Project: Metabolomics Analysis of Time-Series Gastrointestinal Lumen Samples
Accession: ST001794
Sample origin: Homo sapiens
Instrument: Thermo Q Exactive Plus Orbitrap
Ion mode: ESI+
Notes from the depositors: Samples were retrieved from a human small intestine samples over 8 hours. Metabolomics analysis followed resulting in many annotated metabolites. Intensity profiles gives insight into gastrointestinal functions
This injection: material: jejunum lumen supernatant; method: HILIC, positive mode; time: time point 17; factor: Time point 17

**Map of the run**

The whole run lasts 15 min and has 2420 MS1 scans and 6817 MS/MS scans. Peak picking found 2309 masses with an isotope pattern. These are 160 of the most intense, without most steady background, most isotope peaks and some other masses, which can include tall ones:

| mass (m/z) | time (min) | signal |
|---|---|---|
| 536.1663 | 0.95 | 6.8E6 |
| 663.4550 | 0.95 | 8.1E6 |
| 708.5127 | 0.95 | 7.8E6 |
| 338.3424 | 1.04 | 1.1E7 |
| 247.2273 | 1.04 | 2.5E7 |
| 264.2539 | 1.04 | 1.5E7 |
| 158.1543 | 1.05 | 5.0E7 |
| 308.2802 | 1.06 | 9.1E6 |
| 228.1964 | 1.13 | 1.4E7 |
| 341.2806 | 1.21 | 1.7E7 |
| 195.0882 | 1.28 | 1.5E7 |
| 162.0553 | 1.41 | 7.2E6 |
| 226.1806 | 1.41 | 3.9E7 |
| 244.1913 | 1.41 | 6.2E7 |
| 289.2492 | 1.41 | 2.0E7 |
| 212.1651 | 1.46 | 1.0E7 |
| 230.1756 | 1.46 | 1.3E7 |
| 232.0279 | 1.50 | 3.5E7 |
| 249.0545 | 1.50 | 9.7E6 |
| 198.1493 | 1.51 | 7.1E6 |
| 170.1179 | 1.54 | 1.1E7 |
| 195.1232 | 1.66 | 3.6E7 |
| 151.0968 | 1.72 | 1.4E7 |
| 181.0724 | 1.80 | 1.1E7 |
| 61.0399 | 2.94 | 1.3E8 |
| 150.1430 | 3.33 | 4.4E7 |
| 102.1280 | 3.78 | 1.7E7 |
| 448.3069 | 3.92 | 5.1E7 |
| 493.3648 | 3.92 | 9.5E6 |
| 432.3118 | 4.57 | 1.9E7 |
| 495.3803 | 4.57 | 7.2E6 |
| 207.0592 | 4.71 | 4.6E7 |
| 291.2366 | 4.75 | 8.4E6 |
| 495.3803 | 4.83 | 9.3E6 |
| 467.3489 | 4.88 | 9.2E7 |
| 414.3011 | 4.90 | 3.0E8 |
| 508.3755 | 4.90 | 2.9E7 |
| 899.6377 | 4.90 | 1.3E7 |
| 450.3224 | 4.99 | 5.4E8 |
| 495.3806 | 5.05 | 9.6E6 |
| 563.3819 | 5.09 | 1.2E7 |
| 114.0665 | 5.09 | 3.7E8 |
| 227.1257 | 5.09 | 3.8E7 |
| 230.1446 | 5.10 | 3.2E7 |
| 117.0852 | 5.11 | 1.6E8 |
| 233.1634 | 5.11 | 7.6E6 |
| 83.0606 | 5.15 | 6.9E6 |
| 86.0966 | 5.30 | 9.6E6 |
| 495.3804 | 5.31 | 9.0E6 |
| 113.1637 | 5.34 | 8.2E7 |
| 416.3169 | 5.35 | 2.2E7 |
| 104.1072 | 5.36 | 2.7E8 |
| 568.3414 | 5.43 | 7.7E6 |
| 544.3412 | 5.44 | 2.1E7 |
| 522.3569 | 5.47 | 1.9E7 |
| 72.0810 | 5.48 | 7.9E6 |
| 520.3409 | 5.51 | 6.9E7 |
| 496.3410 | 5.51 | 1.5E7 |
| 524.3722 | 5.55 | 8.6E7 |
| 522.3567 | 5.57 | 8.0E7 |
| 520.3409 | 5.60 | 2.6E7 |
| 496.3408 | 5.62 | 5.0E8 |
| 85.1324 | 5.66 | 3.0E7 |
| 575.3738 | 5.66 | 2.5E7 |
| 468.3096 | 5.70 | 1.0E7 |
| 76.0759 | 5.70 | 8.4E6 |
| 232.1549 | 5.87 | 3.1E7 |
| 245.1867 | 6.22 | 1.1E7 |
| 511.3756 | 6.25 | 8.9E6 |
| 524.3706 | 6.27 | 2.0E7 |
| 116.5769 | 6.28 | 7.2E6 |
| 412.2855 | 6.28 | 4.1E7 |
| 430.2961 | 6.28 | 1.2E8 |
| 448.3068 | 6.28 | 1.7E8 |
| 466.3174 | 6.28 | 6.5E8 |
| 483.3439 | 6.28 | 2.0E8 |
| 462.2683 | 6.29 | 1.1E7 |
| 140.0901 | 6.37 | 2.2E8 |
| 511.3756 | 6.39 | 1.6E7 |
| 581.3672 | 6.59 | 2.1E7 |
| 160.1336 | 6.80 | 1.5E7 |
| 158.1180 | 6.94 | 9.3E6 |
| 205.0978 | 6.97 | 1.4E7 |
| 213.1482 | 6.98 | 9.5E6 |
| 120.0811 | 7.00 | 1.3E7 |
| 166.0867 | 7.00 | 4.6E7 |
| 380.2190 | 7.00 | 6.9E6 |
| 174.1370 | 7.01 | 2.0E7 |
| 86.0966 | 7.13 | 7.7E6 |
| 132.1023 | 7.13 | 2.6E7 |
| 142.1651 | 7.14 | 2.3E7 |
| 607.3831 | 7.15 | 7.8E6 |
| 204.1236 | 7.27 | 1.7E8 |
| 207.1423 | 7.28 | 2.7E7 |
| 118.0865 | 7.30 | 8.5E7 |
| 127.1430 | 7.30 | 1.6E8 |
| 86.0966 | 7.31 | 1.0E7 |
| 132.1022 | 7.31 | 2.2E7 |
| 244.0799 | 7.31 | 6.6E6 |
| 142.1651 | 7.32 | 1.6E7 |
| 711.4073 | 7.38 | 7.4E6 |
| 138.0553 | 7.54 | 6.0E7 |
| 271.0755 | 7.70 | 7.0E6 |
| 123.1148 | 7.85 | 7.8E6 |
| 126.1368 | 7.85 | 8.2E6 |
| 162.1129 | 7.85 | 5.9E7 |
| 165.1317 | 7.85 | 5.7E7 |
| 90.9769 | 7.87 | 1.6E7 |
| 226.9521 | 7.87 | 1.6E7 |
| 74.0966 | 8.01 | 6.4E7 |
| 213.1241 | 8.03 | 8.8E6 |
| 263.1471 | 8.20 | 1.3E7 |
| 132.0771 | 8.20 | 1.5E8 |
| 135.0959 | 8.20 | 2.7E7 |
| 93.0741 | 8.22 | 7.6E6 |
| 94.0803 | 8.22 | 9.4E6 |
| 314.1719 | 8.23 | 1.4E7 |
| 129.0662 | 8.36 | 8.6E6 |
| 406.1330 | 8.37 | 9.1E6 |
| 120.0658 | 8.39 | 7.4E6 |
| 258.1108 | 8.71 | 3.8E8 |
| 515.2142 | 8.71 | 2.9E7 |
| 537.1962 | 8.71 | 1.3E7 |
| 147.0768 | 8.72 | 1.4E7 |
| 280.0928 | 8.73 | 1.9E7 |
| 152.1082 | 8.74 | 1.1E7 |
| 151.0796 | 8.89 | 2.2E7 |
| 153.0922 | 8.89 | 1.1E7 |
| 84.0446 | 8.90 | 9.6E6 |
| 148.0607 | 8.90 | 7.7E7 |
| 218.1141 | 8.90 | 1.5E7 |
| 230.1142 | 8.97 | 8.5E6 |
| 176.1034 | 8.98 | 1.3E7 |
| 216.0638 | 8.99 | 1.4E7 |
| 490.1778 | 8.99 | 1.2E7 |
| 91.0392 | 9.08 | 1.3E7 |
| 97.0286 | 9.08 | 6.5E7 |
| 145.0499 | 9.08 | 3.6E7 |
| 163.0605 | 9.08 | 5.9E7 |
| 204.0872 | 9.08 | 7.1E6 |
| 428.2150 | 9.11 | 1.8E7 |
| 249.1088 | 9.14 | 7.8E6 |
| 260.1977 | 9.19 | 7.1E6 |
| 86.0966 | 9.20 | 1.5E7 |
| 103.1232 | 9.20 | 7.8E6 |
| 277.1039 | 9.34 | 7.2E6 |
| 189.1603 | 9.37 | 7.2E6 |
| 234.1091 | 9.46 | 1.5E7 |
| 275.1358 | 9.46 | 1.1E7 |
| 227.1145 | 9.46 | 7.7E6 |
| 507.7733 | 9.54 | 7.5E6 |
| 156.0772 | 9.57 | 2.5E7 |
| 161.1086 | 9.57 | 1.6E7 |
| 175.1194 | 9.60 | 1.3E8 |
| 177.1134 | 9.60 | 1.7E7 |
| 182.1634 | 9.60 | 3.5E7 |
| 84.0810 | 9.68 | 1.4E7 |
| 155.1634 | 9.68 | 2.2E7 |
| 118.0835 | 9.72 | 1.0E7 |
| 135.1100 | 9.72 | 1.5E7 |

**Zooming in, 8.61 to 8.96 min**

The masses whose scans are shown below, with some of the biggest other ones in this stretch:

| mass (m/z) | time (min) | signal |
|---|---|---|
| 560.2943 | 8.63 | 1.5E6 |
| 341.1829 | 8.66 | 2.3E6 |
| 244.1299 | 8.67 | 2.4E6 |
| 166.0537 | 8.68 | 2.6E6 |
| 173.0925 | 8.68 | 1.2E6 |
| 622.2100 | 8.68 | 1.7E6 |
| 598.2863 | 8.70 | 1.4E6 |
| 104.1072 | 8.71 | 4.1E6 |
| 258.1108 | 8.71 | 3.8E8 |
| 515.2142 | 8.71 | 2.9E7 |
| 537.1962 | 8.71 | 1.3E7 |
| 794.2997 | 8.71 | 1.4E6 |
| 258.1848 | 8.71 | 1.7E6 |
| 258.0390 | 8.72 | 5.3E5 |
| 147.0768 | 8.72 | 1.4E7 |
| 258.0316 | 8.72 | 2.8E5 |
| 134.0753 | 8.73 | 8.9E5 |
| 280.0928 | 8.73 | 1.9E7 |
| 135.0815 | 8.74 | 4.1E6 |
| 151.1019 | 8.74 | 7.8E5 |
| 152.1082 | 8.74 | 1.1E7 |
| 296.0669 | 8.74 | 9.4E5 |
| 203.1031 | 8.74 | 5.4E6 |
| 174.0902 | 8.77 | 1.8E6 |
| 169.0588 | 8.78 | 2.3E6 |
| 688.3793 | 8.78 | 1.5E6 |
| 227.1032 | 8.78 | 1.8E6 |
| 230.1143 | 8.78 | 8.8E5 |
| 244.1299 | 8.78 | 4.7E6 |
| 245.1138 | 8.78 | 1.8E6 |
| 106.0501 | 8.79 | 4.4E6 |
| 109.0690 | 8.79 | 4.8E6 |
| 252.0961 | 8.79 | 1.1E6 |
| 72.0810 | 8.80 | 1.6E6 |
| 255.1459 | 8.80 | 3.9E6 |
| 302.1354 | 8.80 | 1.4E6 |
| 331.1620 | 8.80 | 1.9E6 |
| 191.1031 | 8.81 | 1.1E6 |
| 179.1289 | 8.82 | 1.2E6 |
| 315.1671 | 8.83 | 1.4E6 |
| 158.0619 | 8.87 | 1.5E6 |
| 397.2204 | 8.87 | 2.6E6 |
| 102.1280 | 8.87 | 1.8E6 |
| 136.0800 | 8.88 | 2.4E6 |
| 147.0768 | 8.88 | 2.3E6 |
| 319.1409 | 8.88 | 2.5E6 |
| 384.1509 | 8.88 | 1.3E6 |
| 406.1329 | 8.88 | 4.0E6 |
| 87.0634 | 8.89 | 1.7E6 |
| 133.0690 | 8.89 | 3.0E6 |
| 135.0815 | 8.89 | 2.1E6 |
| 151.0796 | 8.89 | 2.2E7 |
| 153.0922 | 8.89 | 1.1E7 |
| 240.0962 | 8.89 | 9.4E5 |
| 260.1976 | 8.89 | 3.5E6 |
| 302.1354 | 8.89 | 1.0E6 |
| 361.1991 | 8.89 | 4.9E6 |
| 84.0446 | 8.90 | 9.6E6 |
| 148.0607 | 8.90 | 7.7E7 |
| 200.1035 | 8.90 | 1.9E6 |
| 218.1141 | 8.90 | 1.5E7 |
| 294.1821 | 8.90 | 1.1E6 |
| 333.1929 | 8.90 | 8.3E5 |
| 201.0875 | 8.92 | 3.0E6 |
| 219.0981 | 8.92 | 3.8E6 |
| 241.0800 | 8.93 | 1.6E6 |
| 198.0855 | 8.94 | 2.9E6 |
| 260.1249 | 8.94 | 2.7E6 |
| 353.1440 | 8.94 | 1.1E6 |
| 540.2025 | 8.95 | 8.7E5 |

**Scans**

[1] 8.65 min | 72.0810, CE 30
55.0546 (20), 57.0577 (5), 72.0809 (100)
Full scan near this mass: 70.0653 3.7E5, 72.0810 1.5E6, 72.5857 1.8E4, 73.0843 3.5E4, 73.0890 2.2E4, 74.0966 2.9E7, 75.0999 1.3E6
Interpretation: The ion is C4H10N+. May be an in-source fragment. Estimated probability 1.00.
Assigned peaks:
- 55.0546 = C4H7+
- 72.0809 = C4H10N+ (precursor)

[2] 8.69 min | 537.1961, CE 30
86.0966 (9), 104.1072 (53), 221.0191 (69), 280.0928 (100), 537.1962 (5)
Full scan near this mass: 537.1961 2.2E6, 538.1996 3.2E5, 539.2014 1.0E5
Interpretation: The ion is C16H40N2NaO12P2+. Estimated probability 0.97. Class: Glycerophospholipids.
Assigned peaks:
- 86.0966 = C5H12N+
- 104.1072 = C5H14NO+
- 280.0928 = C8H20NNaO6P+
- 537.1962 = C16H40N2NaO12P2+ (precursor)

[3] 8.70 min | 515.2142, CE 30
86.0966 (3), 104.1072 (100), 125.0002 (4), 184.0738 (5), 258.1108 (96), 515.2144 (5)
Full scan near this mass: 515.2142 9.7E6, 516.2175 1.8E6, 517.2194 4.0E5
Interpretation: The ion is C16H41N2O12P2+. Estimated probability 0.95. Class: Glycerophospholipids.
Assigned peaks:
- 104.1072 = C5H14NO+
- 184.0738 = C5H15NO4P+
- 258.1108 = C8H21NO6P+
- 515.2144 = C16H41N2O12P2+ (precursor)

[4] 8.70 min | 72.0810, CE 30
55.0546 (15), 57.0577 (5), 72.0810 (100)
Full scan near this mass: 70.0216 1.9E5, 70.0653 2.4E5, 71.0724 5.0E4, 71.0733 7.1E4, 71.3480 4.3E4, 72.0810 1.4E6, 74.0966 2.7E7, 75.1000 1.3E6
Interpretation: The ion is C4H10N+. May be an in-source fragment. Estimated probability 1.00.
Assigned peaks:
- 55.0546 = C4H7+
- 72.0810 = C4H10N+ (precursor)

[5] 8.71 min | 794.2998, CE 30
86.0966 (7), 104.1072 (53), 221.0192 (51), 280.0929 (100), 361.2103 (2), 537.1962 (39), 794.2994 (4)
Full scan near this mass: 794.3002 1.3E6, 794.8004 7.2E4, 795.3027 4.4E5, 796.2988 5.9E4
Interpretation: By mass alone: 104.1072 C5H14NO+, 86.0966 C5H12N+. No formula scored well. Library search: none.

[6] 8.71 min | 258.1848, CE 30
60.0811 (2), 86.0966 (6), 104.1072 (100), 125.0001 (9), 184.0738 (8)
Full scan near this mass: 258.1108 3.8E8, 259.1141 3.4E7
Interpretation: By mass alone: 104.1072 C5H14NO+, 86.0966 C5H12N+. No formula scored well. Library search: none. The spectrum may be mixed.

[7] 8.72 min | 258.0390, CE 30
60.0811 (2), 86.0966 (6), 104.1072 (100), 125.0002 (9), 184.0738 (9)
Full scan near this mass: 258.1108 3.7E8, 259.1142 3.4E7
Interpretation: No formula scored well. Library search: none. The spectrum may be mixed.

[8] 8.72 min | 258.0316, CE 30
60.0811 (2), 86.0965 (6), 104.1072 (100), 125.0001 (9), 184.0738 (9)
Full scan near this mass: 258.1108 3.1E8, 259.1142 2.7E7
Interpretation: No formula scored well. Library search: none. The spectrum may be mixed.

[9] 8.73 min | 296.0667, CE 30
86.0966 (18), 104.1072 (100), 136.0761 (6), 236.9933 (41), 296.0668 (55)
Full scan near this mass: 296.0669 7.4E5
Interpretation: Glycero-3-phosphocholine, C[N+](C)(C)CCOP(=O)([O-])OCC(O)CO; C8H20NO6P, [M+K]+. No standard was run. Estimated probability 0.95. Class: Glycerophospholipids.
Assigned peaks:
- 86.0966 = C5H12N+
- 104.1072 = C5H14NO+ choline
- 136.0761 = C8H10NO+
- 236.9933 = C5H11KO6P+ (piece *CCOP(=O)([O-])OCC(O)CO)
- 296.0668 = C8H20KNO6P+ (precursor)
Candidates for C8H20NO6P [M+K]+, with the chance of each:
- Glycero-3-phosphocholine, C[N+](C)(C)CCOP(=O)([O-])OCC(O)CO: 0.95
- other: 0.05

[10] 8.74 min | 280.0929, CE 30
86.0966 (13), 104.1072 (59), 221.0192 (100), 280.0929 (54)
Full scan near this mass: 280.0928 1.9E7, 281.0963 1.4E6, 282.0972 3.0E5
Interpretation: Comes out with scan 9, and together they fit one molecule, C8H20NO6P, as [M+K]+ there and [M+Na]+ here. Glycero-3-phosphocholine, C[N+](C)(C)CCOP(=O)([O-])OCC(O)CO; C8H20NO6P, [M+Na]+. No standard was run. Estimated probability 0.98. Class: Glycerophospholipids.
Assigned peaks:
- 86.0966 = C5H12N+
- 104.1072 = C5H14NO+ choline
- 221.0192 = C5H11NaO6P+ (piece *CCOP(=O)([O-])OCC(O)CO)
- 280.0929 = C8H20NNaO6P+ (precursor)
Candidates for C8H20NO6P [M+Na]+, with the chance of each:
- Glycero-3-phosphocholine, C[N+](C)(C)CCOP(=O)([O-])OCC(O)CO: 0.98
- other: 0.02

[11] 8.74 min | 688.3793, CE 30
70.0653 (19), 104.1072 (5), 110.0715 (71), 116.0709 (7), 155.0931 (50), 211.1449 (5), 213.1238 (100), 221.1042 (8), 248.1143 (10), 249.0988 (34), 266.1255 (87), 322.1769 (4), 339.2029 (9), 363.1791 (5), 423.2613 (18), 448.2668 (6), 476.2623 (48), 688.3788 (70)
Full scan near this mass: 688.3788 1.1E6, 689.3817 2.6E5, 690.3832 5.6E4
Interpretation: Likely formula C32H49N9O8 ([M+H]+, ion C32H50N9O8+). Estimated probability 0.86. Class: Polypeptides.
Assigned peaks:
- 70.0653 = C4H8N+
- 104.1072 = C5H14NO+
- 110.0715 = C5H8N3+
- 116.0709 = C5H10NO2+
- 155.0931 = C6H11N4O+
- 211.1449 = C11H19N2O2+
- 213.1238 = C10H17N2O3+
- 221.1042 = C10H13N4O2+
- 249.0988 = C11H13N4O3+
- 266.1255 = C11H16N5O3+
- 322.1769 = C16H24N3O4+
- 363.1791 = C16H23N6O4+
- 423.2613 = C21H35N4O5+
- 476.2623 = C22H34N7O5+
- 688.3788 = C32H50N9O8+ (precursor)

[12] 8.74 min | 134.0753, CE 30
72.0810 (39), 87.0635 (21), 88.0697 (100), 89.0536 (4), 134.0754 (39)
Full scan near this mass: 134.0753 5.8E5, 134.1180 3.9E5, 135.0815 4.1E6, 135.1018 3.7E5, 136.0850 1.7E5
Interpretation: Neutral losses: CH2O2 to 88.0697. By mass alone: 72.0810 C4H10N+. No formula scored well. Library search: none.

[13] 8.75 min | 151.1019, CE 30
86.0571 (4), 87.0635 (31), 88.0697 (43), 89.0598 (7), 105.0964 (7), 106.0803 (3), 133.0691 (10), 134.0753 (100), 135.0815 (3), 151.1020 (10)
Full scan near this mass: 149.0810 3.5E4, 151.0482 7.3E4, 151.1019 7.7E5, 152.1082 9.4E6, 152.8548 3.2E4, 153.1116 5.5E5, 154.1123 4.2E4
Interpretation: Neutral losses: NH3 to 134.0753. No formula scored well. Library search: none.

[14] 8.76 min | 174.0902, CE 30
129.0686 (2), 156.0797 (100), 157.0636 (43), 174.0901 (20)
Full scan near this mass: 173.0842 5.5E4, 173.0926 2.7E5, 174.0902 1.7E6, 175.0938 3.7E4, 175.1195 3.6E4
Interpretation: Neutral losses: NH3 to 157.0636, H2O to 156.0797. No formula scored well. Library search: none.

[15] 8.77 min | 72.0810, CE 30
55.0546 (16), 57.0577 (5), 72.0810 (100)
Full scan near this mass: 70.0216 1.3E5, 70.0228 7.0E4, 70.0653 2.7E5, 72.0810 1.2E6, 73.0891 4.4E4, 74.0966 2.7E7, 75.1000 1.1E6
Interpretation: The ion is C4H10N+. May be an in-source fragment. Estimated probability 1.00.
Assigned peaks:
- 55.0546 = C4H7+
- 72.0810 = C4H10N+ (precursor)

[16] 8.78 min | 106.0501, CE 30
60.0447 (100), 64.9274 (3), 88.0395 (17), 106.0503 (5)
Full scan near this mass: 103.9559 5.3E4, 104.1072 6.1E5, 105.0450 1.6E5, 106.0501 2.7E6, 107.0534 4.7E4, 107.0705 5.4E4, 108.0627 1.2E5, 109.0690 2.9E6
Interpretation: Likely SERINE, NC(CO)C(=O)O (C3H7NO3, [M+H]+). Estimated probability 0.82. Class: Carboxylic acids and derivatives.
Assigned peaks:
- 60.0447 = C2H6NO+
- 88.0395 = C3H6NO2+
- 106.0503 = C3H8NO3+ (precursor)
Candidates for C3H7NO3 [M+H]+, with the chance of each:
- SERINE, NC(CO)C(=O)O: 0.82
- other: 0.18

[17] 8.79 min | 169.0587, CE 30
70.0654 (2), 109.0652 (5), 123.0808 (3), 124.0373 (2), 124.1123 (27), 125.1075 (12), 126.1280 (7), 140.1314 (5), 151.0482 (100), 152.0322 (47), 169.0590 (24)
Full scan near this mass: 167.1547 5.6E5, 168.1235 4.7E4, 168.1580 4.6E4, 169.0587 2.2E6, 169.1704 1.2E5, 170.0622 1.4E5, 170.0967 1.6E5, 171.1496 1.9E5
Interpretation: Likely Glutamine, NC(=O)CCC(N)C(=O)O (C5H10N2O3, [M+Na]+). Estimated probability 0.86. Class: Carboxylic acids and derivatives.
Assigned peaks:
- 151.0482 = C5H8N2NaO2+
- 152.0322 = C5H7NNaO3+
- 169.0590 = C5H10N2NaO3+ (precursor)
Candidates for C5H10N2O3 [M+Na]+, with the chance of each:
- Glutamine, NC(=O)CCC(N)C(=O)O: 0.86
- Isoglutamine, NC(=O)C(N)CCC(=O)O: 0.03
- other: 0.11

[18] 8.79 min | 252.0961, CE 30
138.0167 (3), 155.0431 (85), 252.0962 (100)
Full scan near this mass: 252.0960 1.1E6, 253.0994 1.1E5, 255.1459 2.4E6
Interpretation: [M+Na]+ of C9H15N3O4; probably prolylasparagine, NC(=O)CC(NC(=O)C1CCCN1)C(=O)O or a near isomer. Estimated probability 0.75.
Assigned peaks:
- 155.0431 = C4H8N2NaO3+
- 252.0962 = C9H15N3NaO4+ (precursor)

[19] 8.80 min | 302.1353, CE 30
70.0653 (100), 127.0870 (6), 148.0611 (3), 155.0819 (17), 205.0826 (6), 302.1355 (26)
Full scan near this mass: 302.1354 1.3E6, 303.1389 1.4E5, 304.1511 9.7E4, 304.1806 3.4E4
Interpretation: The ion is C12H20N3O6+. Estimated probability 1.00. Class: Polypeptides.
Assigned peaks:
- 70.0653 = C4H8N+
- 127.0870 = C6H11N2O+
- 155.0819 = C7H11N2O2+
- 205.0826 = C7H13N2O5+
- 302.1355 = C12H20N3O6+ (precursor)

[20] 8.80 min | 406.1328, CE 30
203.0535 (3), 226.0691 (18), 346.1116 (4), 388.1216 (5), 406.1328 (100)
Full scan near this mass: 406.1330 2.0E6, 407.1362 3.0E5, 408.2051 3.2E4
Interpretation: Likely formula C14H25NO11 ([M+Na]+, ion C14H25NNaO11+). Estimated probability 1.00. Class: Organooxygen compounds.
Assigned peaks:
- 203.0535 = C6H12NaO6+
- 226.0691 = C8H13NNaO5+
- 346.1116 = C12H21NNaO9+
- 388.1216 = C14H23NNaO10+
- 406.1328 = C14H25NNaO11+ (precursor)
Candidates for C14H25NO11 [M+Na]+, with the chance of each:
- CC(=O)NC1C(OC(C(O)CO)C(O)C(O)C=O)OC(CO)C(O)C1O: 0.11
- Glycan Lacto-N-biose, CC(=O)NC1C(O)OC(CO)C(O)C1OC1OC(CO)C(O)C(O)C1O: 0.04
- CC(=O)NC1C(OCC(O)C(O)C(O)C(O)C=O)OC(CO)C(O)C1O: 0.03
- other: 0.82

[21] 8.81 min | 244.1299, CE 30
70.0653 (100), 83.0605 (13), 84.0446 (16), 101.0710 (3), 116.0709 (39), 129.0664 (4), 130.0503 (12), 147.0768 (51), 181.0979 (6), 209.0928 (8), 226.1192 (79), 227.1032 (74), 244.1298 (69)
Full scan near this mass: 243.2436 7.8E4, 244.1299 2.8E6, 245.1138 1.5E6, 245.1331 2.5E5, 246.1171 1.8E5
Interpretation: Tentatively glutaminylproline, NC(=O)CCC(N)C(=O)N1CCCC1C(=O)O or a related isomer (C10H17N3O4, [M+H]+). Estimated probability 0.60. Class: Carboxylic acids and derivatives.
Assigned peaks:
- 70.0653 = C4H8N+
- 83.0605 = C4H7N2+
- 84.0446 = C4H6NO+
- 116.0709 = C5H10NO2+
- 129.0664 = C5H9N2O2+
- 130.0503 = C5H8NO3+
- 147.0768 = C5H11N2O3+
- 181.0979 = C9H13N2O2+
- 209.0928 = C10H13N2O3+
- 226.1192 = C10H16N3O3+
- 227.1032 = C10H15N2O4+
- 244.1298 = C10H18N3O4+ (precursor)

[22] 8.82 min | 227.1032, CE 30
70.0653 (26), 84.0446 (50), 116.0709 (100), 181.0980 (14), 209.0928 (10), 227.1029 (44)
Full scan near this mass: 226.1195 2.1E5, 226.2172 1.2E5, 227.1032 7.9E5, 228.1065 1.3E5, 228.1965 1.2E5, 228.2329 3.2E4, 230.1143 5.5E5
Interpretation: Elutes with scan 21, and the two masses fit one molecule, C10H17N3O4, as [M+H]+ there and [M+H-NH3]+ here. Without that clue: C10H14N2O4, seen as [M+H]+. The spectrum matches PyroGlu-Pro, C1CC(C(=O)N2CCCC2C(=O)O)NC1=O (MSI level 2). Belongs to Carboxylic acids and derivatives.
Assigned peaks:
- 70.0653 = C4H8N+ pyrrolinium (proline/pyrrolidine immonium)
- 84.0446 = C4H6NO+ (piece *C1CCC(=O)N1)
- 116.0709 = C5H10NO2+
- 181.0980 = C9H13N2O2+
- 209.0928 = C10H13N2O3+
- 227.1029 = C10H15N2O4+ (precursor)

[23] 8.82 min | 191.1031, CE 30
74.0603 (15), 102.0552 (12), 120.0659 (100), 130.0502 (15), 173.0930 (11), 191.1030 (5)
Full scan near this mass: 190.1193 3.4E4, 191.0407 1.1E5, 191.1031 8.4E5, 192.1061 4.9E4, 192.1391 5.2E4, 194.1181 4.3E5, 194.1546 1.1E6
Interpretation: Tentatively alanyl-threonine, CC(N)C(=O)NC(C(=O)O)C(C)O or a related isomer (C7H14N2O4, [M+H]+). Estimated probability 0.53. Class: Carboxylic acids and derivatives.
Assigned peaks:
- 74.0603 = C3H8NO+
- 102.0552 = C4H8NO2+
- 120.0659 = C4H10NO3+
- 130.0502 = C5H8NO3+
- 173.0930 = C7H13N2O3+
- 191.1030 = C7H15N2O4+ (precursor)

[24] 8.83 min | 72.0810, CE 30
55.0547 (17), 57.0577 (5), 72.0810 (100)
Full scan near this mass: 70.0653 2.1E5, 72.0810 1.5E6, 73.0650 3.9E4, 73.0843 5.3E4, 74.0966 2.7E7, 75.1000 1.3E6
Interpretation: The ion is C4H10N+. May be an in-source fragment. Estimated probability 1.00.
Assigned peaks:
- 55.0547 = C4H7+
- 72.0810 = C4H10N+ (precursor)

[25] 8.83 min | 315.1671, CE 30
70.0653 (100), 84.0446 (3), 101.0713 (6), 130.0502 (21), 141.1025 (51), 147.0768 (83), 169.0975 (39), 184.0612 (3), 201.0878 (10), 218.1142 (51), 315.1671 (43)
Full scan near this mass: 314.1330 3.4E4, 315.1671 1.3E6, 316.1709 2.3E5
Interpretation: Likely formula C13H22N4O5 ([M+H]+, ion C13H23N4O5+). Estimated probability 0.93.
Assigned peaks:
- 70.0653 = C4H8N+
- 101.0713 = C4H9N2O+
- 130.0502 = C5H8NO3+
- 141.1025 = C7H13N2O+
- 147.0768 = C5H11N2O3+
- 169.0975 = C8H13N2O2+
- 201.0878 = C8H13N2O4+
- 218.1142 = C8H16N3O4+
- 315.1671 = C13H23N4O5+ (precursor)

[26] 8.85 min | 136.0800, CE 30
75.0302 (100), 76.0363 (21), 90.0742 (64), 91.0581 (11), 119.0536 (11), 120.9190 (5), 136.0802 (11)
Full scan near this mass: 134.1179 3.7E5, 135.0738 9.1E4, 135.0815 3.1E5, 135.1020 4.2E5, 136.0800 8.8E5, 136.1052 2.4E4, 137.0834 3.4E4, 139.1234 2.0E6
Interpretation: Neutral losses: NH3 to 119.0536, CH3NO to 91.0581, CH2O2 to 90.0742. No formula scored well. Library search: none.

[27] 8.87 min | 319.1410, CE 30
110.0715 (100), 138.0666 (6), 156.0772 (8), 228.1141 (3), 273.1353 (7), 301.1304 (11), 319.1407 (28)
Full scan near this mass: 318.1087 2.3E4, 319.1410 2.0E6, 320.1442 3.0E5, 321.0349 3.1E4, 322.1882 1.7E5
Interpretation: Tentatively histidyltyrosine, NC(Cc1cnc[nH]1)C(=O)NC(Cc1ccc(O)cc1)C(=O)O or a related isomer (C15H18N4O4, [M+H]+). Estimated probability 0.52. Class: Carboxylic acids and derivatives.
Assigned peaks:
- 110.0715 = C5H8N3+
- 138.0666 = C6H8N3O+
- 156.0772 = C6H10N3O2+
- 273.1353 = C14H17N4O2+
- 301.1304 = C15H17N4O3+
- 319.1407 = C15H19N4O4+ (precursor)
Candidates for C15H18N4O4 [M+H]+, with the chance of each:
- histidyltyrosine, NC(Cc1cnc[nH]1)C(=O)NC(Cc1ccc(O)cc1)C(=O)O: 0.35
- other: 0.65

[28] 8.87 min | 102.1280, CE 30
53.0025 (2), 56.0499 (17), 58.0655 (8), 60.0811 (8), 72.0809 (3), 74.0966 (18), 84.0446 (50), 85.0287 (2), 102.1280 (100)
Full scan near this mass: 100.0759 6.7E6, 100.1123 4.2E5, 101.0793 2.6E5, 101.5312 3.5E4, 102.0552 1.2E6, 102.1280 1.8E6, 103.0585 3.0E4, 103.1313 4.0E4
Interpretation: Likely formula C6H15N ([M+H]+, ion C6H16N+).

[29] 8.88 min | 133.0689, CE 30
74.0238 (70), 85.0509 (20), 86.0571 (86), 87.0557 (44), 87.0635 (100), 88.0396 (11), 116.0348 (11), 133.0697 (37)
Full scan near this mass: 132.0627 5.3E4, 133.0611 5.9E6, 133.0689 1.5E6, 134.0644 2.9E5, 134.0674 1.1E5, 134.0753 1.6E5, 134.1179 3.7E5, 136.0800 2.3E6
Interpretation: Neutral losses: CH2O2 to 87.0635. No formula scored well. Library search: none. The spectrum may be mixed.

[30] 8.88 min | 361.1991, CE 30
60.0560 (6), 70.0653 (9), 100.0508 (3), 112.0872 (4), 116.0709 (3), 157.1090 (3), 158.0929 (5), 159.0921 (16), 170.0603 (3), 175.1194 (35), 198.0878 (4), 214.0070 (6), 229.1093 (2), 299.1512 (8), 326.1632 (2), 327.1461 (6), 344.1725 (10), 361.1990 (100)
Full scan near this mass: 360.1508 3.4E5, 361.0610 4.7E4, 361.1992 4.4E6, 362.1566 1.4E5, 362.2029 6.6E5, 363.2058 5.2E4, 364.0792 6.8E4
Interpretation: Likely formula C17H24N6O3 ([M+H]+, ion C17H25N6O3+). Estimated probability 0.99. Class: Carboxylic acids and derivatives.
Assigned peaks:
- 70.0653 = C4H8N+
- 100.0508 = C3H6N3O+
- 112.0872 = C5H10N3+
- 116.0709 = C5H10NO2+
- 157.1090 = C6H13N4O+
- 158.0929 = C6H12N3O2+
- 159.0921 = C10H11N2+
- 170.0603 = C11H8NO+
- 175.1194 = C6H15N4O2+
- 198.0878 = C8H12N3O3+
- 229.1093 = C12H13N4O+
- 299.1512 = C16H19N4O2+
- 344.1725 = C17H22N5O3+
- 361.1990 = C17H25N6O3+ (precursor)
Candidates for C17H24N6O3 [M+H]+, with the chance of each:
- N=C(N)NCCCC(N)C(=O)NC(Cc1c[nH]c2ccccc12)C(=O)O: 0.23
- tryptophylarginine, NC(N)=NCCCC(NC(=O)C(N)Cc1c[nH]c2ccccc12)C(=O)O: 0.16
- NC(N)=NCCCC(N)C(=O)OC(=O)C(N)Cc1c[nH]c2ccccc12: 0.09
- other: 0.52

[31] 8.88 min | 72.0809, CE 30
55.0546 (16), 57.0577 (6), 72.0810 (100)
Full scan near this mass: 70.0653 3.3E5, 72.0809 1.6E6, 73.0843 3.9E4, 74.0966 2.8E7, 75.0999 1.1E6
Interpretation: The ion is C4H10N+. May be an in-source fragment. Estimated probability 1.00.
Assigned peaks:
- 55.0546 = C4H7+
- 72.0810 = C4H10N+ (precursor)

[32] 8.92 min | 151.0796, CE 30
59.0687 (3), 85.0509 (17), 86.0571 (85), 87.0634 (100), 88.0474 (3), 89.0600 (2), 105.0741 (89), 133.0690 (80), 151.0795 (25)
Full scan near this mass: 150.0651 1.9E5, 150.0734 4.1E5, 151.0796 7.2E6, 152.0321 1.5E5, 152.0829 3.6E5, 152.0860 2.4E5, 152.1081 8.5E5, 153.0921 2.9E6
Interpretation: Neutral losses: H2O to 133.0690, CH2O2 to 105.0741, CH2O2 + H2O to 87.0634. No formula scored well. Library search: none.

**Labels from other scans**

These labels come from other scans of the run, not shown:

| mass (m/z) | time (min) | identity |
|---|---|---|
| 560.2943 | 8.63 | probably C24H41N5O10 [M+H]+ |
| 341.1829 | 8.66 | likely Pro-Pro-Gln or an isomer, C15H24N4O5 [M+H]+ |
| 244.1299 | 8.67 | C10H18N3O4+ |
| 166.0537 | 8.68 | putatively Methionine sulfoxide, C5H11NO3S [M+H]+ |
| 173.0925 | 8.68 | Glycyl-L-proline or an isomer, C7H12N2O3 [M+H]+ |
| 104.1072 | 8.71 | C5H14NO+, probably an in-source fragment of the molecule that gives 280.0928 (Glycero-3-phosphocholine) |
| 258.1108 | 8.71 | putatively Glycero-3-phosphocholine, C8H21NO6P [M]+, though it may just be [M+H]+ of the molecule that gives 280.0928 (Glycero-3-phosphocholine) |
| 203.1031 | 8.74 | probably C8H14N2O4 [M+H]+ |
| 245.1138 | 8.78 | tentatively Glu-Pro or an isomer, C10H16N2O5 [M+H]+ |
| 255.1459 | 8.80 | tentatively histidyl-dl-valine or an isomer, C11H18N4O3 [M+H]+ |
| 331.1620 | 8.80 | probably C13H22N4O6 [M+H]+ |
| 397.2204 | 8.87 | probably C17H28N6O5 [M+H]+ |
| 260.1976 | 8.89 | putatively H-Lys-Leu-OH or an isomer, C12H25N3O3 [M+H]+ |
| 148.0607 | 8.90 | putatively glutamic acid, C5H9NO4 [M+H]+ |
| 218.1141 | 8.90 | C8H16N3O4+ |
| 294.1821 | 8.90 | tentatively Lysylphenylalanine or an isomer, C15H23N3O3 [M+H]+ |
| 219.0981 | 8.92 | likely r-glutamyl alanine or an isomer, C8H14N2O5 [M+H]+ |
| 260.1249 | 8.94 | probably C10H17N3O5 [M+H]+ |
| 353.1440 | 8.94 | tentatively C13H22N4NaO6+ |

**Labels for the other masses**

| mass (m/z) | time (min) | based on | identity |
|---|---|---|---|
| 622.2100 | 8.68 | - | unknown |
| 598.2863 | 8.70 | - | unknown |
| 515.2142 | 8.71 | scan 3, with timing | probably [2M+H]+ of the molecule that gives 280.0928 (Glycero-3-phosphocholine) |
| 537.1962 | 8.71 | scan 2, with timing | probably [2M+Na]+ of the molecule that gives 280.0928 (Glycero-3-phosphocholine) |
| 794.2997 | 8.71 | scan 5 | unknown |
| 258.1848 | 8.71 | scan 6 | unknown |
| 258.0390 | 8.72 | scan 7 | unknown |
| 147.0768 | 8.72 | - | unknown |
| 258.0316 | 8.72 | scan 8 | unknown |
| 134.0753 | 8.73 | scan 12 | unknown |
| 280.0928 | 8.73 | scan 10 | Glycero-3-phosphocholine, C8H20NO6P [M+Na]+ |
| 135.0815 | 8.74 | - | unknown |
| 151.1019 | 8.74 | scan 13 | unknown |
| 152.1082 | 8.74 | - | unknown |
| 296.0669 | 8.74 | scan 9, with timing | probably [M+K]+ of the molecule that gives 280.0928 (Glycero-3-phosphocholine) |
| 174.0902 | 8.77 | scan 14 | unknown |
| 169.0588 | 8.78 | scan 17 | likely Glutamine, C5H10N2O3 [M+Na]+ |
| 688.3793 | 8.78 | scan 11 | probably C32H49N9O8 [M+H]+ |
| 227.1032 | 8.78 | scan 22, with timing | putatively PyroGlu-Pro, C10H14N2O4 [M+H]+, though it may just be [M+H-H2O]+ of the molecule that gives 245.1138 (tentatively Glu-Pro or an isomer) |
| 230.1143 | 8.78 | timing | probably [M+H]+ of the molecule that gives 252.0961 (likely prolylasparagine or an isomer) |
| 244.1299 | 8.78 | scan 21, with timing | tentatively glutaminylproline or an isomer, C10H17N3O4 [M+H]+, though it may just be [M+NH4]+ of the molecule that gives 227.1032 (putatively PyroGlu-Pro) |
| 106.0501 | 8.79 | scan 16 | likely SERINE, C3H7NO3 [M+H]+ |
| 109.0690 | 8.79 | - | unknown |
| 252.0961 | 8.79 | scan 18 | likely prolylasparagine or an isomer, C9H15N3O4 [M+Na]+ |
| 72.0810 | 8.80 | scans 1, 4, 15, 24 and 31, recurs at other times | C4H10N+ (perhaps background, or a peak's tail) |
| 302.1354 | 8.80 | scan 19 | C12H20N3O6+ |
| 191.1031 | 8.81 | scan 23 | tentatively alanyl-threonine or an isomer, C7H14N2O4 [M+H]+ |
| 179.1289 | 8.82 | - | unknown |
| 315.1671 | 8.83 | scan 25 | probably C13H22N4O5 [M+H]+ |
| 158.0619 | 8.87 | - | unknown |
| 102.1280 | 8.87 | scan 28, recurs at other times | probably C6H15N [M+H]+ (perhaps background, or a peak's tail) |
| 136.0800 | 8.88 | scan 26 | unknown |
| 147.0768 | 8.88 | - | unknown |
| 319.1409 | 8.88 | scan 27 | tentatively histidyltyrosine or an isomer, C15H18N4O4 [M+H]+ |
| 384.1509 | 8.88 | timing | probably [M+H]+ of the molecule that gives 406.1329 (C14H25NO11) |
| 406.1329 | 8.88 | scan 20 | probably C14H25NO11 [M+Na]+ |
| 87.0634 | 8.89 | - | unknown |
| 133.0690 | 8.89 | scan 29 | unknown |
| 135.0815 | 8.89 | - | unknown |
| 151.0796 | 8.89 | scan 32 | unknown |
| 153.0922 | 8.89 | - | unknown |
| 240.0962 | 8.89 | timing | probably [M+Na]+ of the molecule that gives 218.1141 (C8H15N3O4) |
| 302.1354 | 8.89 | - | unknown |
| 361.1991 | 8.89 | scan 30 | probably C17H24N6O3 [M+H]+ |
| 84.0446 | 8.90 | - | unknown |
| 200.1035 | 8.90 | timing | probably [M+H-H2O]+ of the molecule that gives 218.1141 (C8H15N3O4) |
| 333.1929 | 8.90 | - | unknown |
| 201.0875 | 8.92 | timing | probably [M+H-H2O]+ of the molecule that gives 219.0981 (likely r-glutamyl alanine or an isomer) |
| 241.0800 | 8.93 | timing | probably [M+Na]+ of the molecule that gives 219.0981 (likely r-glutamyl alanine or an isomer) |
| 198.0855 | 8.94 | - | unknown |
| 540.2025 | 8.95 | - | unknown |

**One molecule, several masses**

- At 8.73 min, 5 masses probably come from one molecule, Glycero-3-phosphocholine (C8H20NO6P): 280.0928 [M+Na]+, 296.0669 [M+K]+, 515.2142 [2M+H]+, 537.1962 [2M+Na]+ and 104.1072 fragment.
- At 8.79 min, 2 masses probably come from one molecule, likely prolylasparagine or an isomer (C9H15N3O4): 252.0961 [M+Na]+ and 230.1143 [M+H]+.
- At 8.88 min, 2 masses probably come from one molecule, C14H25NO11: 406.1329 [M+Na]+ and 384.1509 [M+H]+.
- At 8.90 min, 3 masses probably come from one molecule, C8H15N3O4: 218.1141 [M+H]+, 240.0962 [M+Na]+ and 200.1035 [M+H-H2O]+.
- At 8.92 min, 3 masses probably come from one molecule, likely r-glutamyl alanine or an isomer (C8H14N2O5): 219.0981 [M+H]+, 241.0800 [M+Na]+ and 201.0875 [M+H-H2O]+.